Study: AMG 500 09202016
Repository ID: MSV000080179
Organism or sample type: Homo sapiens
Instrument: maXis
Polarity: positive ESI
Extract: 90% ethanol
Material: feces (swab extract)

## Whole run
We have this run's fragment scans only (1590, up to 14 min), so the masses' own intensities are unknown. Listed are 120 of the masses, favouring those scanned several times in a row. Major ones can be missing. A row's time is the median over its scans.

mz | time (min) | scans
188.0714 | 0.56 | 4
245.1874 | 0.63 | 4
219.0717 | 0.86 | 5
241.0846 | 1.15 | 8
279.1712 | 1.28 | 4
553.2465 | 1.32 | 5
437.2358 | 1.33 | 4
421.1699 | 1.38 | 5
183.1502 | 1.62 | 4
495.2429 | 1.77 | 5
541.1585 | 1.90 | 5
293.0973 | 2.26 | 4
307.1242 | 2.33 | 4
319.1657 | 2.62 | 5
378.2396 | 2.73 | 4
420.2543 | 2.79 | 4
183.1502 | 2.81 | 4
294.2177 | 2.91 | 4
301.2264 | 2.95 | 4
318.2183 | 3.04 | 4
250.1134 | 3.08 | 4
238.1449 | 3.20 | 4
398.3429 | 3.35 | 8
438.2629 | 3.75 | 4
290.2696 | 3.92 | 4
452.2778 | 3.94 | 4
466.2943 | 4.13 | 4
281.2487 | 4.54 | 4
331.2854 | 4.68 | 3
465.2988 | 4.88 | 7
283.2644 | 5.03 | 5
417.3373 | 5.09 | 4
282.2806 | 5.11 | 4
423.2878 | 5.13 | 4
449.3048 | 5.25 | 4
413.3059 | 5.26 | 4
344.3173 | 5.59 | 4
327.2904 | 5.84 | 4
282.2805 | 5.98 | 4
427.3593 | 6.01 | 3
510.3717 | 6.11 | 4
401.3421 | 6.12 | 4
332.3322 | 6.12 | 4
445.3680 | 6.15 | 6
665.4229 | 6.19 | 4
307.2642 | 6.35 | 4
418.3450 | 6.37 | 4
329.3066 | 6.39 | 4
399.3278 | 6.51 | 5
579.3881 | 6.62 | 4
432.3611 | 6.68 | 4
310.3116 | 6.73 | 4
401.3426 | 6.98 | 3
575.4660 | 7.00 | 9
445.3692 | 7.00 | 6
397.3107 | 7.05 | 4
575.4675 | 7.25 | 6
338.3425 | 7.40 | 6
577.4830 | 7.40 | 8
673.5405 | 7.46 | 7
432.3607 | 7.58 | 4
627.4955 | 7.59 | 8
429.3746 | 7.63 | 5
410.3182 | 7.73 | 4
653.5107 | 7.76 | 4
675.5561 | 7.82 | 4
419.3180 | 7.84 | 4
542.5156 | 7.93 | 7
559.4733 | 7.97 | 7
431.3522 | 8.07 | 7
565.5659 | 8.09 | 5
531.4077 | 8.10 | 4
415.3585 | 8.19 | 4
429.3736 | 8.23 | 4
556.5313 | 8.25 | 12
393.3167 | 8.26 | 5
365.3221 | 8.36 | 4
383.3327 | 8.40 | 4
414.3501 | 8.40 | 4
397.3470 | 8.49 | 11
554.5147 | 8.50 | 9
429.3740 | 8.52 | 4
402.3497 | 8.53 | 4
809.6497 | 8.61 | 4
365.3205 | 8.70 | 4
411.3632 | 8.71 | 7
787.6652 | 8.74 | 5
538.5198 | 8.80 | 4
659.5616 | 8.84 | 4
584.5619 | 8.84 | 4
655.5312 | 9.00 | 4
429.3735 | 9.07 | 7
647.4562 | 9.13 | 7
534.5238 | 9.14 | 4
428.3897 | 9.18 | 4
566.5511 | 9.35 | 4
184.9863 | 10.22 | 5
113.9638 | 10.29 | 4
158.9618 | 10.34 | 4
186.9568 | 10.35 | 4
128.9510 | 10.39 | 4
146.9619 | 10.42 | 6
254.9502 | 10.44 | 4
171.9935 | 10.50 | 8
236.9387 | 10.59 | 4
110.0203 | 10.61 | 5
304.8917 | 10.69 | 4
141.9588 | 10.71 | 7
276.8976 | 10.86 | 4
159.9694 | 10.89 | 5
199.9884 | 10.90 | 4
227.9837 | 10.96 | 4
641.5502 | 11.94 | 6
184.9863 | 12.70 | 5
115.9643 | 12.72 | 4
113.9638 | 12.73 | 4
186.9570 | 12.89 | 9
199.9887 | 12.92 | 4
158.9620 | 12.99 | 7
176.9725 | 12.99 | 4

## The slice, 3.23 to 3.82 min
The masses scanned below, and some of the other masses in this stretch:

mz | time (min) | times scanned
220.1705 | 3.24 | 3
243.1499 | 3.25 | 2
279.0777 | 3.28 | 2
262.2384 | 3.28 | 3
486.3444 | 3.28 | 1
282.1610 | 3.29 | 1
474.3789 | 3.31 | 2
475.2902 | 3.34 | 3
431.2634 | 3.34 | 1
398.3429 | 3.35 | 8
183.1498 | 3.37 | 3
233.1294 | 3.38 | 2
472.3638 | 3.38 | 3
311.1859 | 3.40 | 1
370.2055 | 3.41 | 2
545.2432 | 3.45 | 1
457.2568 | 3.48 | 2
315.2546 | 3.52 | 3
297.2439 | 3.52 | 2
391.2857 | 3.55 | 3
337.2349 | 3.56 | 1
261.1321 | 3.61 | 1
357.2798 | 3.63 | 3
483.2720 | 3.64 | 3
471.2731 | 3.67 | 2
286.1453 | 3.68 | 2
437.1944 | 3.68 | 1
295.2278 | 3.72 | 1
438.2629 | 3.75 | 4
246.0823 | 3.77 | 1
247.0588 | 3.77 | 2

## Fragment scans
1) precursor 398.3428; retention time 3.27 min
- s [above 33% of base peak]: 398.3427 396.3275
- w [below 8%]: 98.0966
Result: The ion is C27H44NO+.

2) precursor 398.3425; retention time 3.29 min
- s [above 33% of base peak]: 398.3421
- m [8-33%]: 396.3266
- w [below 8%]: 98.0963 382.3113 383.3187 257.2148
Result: The ion is C27H44NO+.

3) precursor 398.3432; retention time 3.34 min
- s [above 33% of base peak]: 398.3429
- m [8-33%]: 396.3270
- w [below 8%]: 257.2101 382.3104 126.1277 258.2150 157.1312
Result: The ion is C27H44NO+.

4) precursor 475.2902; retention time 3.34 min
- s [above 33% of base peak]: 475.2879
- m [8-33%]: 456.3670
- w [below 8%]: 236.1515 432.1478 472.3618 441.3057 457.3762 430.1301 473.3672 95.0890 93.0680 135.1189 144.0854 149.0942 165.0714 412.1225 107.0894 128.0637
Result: By mass alone: 165.0714 C13H9+.

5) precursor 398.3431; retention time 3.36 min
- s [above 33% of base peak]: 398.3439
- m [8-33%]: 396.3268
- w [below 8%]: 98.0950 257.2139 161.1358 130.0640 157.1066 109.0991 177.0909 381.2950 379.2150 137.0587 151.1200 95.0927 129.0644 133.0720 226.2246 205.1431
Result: Ion formula probably C27H44NO+.

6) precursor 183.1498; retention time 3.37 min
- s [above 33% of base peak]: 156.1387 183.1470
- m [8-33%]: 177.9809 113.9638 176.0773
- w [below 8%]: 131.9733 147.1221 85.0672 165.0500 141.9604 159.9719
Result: Neutral losses: HCN to 156.1387. C10H19N2O+; most likely C10H18N2O as [M+H]+. No structure assigned. Estimated probability 0.90.

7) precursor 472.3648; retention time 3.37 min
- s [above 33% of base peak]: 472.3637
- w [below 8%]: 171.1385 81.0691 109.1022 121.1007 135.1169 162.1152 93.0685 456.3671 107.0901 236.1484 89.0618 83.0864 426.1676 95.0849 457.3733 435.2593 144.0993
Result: Assigned ions: 171.1385 C10H19O2+, 135.1169 C10H15+, 121.1007 C9H13+, 109.1022 C8H13+, 83.0864 C6H11+, 81.0691 C6H9+. Ion formula probably C26H50NO6+.

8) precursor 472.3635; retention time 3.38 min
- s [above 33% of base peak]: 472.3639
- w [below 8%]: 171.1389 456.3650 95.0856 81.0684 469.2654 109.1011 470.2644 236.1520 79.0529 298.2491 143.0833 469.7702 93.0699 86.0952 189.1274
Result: Ion formula probably C26H50NO6+. This scan alone may not settle the call.

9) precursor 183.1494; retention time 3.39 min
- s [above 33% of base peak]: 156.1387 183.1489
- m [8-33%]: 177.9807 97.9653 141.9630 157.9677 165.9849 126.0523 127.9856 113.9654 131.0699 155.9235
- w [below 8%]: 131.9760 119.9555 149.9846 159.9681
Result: Neutral losses: HCN to 156.1387. C10H19N2O+; most likely C10H18N2O as [M+H]+. No structure assigned. This scan alone may not settle the call. Estimated probability 0.86.

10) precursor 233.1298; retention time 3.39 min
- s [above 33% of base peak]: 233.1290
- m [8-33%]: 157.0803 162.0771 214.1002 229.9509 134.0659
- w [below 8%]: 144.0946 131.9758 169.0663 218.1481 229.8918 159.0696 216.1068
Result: Ion formula probably C13H17N2O2+. This scan alone may not settle the call.

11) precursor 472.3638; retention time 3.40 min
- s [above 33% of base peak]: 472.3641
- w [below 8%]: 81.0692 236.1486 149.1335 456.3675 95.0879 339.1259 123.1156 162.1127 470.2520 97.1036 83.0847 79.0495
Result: Ion formula probably C26H50NO6+.

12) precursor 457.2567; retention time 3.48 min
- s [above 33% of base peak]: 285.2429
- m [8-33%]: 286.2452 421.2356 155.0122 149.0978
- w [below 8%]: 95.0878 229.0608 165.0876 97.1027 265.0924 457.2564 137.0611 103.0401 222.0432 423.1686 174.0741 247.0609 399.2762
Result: Neutral losses: 2 H2O to 421.2356. Likely the lipid LPG 14:0 (C20H41O9P, [M+H]+). This scan alone may not settle the call. Estimated probability 0.70.

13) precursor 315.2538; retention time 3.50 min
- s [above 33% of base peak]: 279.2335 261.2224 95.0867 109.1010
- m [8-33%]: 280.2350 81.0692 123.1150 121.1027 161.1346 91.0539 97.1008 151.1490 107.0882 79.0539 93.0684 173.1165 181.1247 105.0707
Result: Assigned product ions: 279.2335 C18H31O2+, 261.2224 C18H29O+. The ion is C18H35O4+. Estimated probability 1.00.

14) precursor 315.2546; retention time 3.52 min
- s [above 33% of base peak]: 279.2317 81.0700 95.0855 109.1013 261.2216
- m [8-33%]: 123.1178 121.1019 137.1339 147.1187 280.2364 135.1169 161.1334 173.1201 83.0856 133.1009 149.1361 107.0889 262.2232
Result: Fragments: 279.2317 C18H31O2+, 81.0700 C6H9+. The ion is C18H35O4+. Estimated probability 1.00.

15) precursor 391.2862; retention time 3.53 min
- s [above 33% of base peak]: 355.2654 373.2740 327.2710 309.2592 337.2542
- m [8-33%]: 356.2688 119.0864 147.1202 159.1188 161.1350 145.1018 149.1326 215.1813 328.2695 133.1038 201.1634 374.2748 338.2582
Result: Neutral losses: H2O (water) to 373.2740, H4O2 (two waters) to 355.2654. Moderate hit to 12-Ketolithocholic acid, CC(CCC(=O)O)C1CCC2C3CCC4CC(O)CCC4(C)C3CC(=O)C12C; C24H38O4 as [M+H]+. The formula is firmer than the structure. (Lipids and lipid-like molecules > Steroids and steroid derivatives)

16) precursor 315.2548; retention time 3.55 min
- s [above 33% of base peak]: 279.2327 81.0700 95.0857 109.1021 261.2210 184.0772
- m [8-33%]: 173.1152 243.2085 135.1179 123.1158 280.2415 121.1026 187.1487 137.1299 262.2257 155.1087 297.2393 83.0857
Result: The precursor loses H4O2 (two waters) to 279.2327. [M+H]+ of C18H34O4. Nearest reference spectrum 8-hydroxy-8-(3-octyloxiran-2-yl)octanoic acid, CCCCCCCCC1OC1C(O)CCCCCCC(=O)O; the fit is partial, so an isomer is as likely. Belongs to Hydroxy acids and derivatives.

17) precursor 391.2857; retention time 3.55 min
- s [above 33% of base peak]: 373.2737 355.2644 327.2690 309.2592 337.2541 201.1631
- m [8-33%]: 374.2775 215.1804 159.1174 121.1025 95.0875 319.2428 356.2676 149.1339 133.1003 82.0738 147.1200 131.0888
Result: [M+H]+ of C24H38O4. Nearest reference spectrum 12-Ketolithocholic acid, OC(=O)CCC(C)C1CCC2C3CCC4CC(O)CCC4(C)C3CC(=O)C12C; the fit is partial, so an isomer is as likely.

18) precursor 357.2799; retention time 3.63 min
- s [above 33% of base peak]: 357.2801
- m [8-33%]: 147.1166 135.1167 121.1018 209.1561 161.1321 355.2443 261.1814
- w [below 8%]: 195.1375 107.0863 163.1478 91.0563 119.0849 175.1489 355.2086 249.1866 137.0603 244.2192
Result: Assigned ions: 195.1375 C12H19O2+, 161.1321 C12H17+, 147.1166 C11H15+, 135.1167 C10H15+, 121.1018 C9H13+, 107.0863 C8H11+. The ion is C24H37O2+. Estimated probability 1.00.

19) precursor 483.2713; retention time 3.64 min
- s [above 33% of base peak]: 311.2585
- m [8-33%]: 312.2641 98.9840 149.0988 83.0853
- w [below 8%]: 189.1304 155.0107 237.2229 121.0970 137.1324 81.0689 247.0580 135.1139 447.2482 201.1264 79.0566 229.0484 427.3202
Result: Assigned product ions: 311.2585 C19H35O3+, 98.9840 H4O4P+, 83.0853 C6H11+. C22H44O9P+; most likely C22H43O9P as [M+H]+. No structure assigned. Estimated probability 0.94. Likely class: Glycerophospholipids.

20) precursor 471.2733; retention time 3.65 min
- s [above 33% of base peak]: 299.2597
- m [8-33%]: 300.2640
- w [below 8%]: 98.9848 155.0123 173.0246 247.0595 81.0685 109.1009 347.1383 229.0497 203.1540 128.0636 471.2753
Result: Fragment formulas: 299.2597 C18H35O3+, 98.9848 H4O4P+. [M+H]+ of LPG 15:0, C21H43O9P. Estimated probability 0.92.

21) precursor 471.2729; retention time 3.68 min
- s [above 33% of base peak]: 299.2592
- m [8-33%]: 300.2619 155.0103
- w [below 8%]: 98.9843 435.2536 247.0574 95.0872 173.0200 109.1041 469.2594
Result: Fragments: 299.2592 C18H35O3+, 155.0103 C3H8O5P+. [M+H]+ of LPG 15:0, C21H43O9P. Estimated probability 0.94.

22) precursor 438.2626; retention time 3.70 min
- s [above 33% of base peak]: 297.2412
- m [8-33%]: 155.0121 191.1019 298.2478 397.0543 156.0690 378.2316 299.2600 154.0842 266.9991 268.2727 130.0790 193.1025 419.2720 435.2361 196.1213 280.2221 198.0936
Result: Fragments: 299.2600 C18H35O3+, 193.1025 C15H13+. LPE 15:1, C20H40NO7P, [M+H]+; lysophosphatidylethanolamine by its class-specific fragments. Double-bond position and branching are not determined.

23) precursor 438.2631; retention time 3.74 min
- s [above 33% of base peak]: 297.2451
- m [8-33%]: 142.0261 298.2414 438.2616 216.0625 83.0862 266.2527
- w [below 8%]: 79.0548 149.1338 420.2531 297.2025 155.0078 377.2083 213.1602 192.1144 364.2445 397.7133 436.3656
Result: Fragments: 297.2451 C18H33O3+, 216.0625 C5H15NO6P+, 149.1338 C11H17+, 142.0261 C2H9NO4P+, 83.0862 C6H11+, 79.0548 C6H7+. Fragments are those of a lysophosphatidylethanolamine. Mass fits LPE 15:1, C20H40NO7P, as [M+H]+.

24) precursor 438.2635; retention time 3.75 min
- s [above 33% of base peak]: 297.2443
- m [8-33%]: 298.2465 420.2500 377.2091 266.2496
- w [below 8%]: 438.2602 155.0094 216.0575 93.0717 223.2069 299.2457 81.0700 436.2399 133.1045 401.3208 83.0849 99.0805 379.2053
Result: Assigned ions: 420.2500 C20H39NO6P+, 377.2091 C18H34O6P+, 297.2443 C18H33O3+. [M+H]+ of LPE 15:1, C20H40NO7P (rule-based lipid annotation).

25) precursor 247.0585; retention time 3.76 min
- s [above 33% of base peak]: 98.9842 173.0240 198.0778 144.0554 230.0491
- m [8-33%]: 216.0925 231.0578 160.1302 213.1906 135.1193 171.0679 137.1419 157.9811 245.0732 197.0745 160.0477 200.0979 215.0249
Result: Ion formula probably C6H16O8P+.

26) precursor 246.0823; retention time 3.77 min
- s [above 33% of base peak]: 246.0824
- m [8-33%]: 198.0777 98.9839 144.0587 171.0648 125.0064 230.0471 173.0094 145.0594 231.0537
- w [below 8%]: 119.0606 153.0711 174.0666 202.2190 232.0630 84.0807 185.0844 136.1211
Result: Neutral losses: CH4S to 198.0777. By mass alone: 119.0606 C7H7N2+.

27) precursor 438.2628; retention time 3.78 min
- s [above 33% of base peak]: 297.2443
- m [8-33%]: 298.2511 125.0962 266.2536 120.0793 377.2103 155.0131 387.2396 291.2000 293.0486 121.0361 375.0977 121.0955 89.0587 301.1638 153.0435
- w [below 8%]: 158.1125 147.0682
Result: Peaks explained: 377.2103 C18H34O6P+, 297.2443 C18H33O3+, 125.0962 C8H13O+. lysophosphatidylethanolamine; LPE 15:1; C20H40NO7P; [M+H]+.

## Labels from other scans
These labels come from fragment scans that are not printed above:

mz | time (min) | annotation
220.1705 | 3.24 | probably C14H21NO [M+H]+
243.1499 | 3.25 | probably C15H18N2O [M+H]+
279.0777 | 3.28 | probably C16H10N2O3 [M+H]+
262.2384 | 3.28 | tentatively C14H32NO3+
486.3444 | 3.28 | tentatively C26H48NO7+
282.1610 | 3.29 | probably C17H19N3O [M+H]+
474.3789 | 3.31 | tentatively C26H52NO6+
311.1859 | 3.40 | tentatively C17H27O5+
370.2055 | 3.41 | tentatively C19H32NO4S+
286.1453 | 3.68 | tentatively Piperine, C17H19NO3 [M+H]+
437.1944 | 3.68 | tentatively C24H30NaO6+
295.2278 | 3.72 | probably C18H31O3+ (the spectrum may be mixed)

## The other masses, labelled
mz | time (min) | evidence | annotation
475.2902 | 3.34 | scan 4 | unassigned
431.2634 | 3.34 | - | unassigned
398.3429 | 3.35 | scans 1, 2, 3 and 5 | probably C27H44NO+
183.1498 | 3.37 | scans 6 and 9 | probably C10H18N2O [M+H]+
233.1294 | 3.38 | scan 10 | tentatively C13H17N2O2+
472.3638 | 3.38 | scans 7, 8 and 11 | tentatively C26H50NO6+
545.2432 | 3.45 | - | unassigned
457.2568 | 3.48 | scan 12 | likely LPG 14:0, C20H41O9P [M+H]+
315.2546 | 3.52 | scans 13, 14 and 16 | tentatively 8-hydroxy-8-(3-octyloxiran-2-yl)octanoic acid or an isomer, C18H34O4 [M+H]+
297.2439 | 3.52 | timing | probably [M+H-H2O]+ of the molecule that gives 315.2546 (C18H34O4)
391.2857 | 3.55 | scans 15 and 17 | tentatively 12-Ketolithocholic acid or an isomer, C24H38O4 [M+H]+
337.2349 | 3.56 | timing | probably [M+Na]+ of the molecule that gives 315.2546 (C18H34O4)
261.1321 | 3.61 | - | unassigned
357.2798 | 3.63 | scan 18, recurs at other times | C24H37O2+ (perhaps background, or a peak's tail)
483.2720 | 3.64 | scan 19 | probably C22H43O9P [M+H]+
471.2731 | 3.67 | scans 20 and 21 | LPG 15:0, C21H43O9P [M+H]+
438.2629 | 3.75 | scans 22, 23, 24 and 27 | LPE 15:1, C20H40NO7P [M+H]+
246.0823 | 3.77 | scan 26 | unassigned
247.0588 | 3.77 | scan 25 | tentatively C6H16O8P+

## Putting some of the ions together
- At 3.52 min, 3 masses probably come from one molecule, tentatively 8-hydroxy-8-(3-octyloxiran-2-yl)octanoic acid or an isomer (C18H34O4): 315.2546 [M+H]+, 337.2349 [M+Na]+ and 297.2439 [M+H-H2O]+.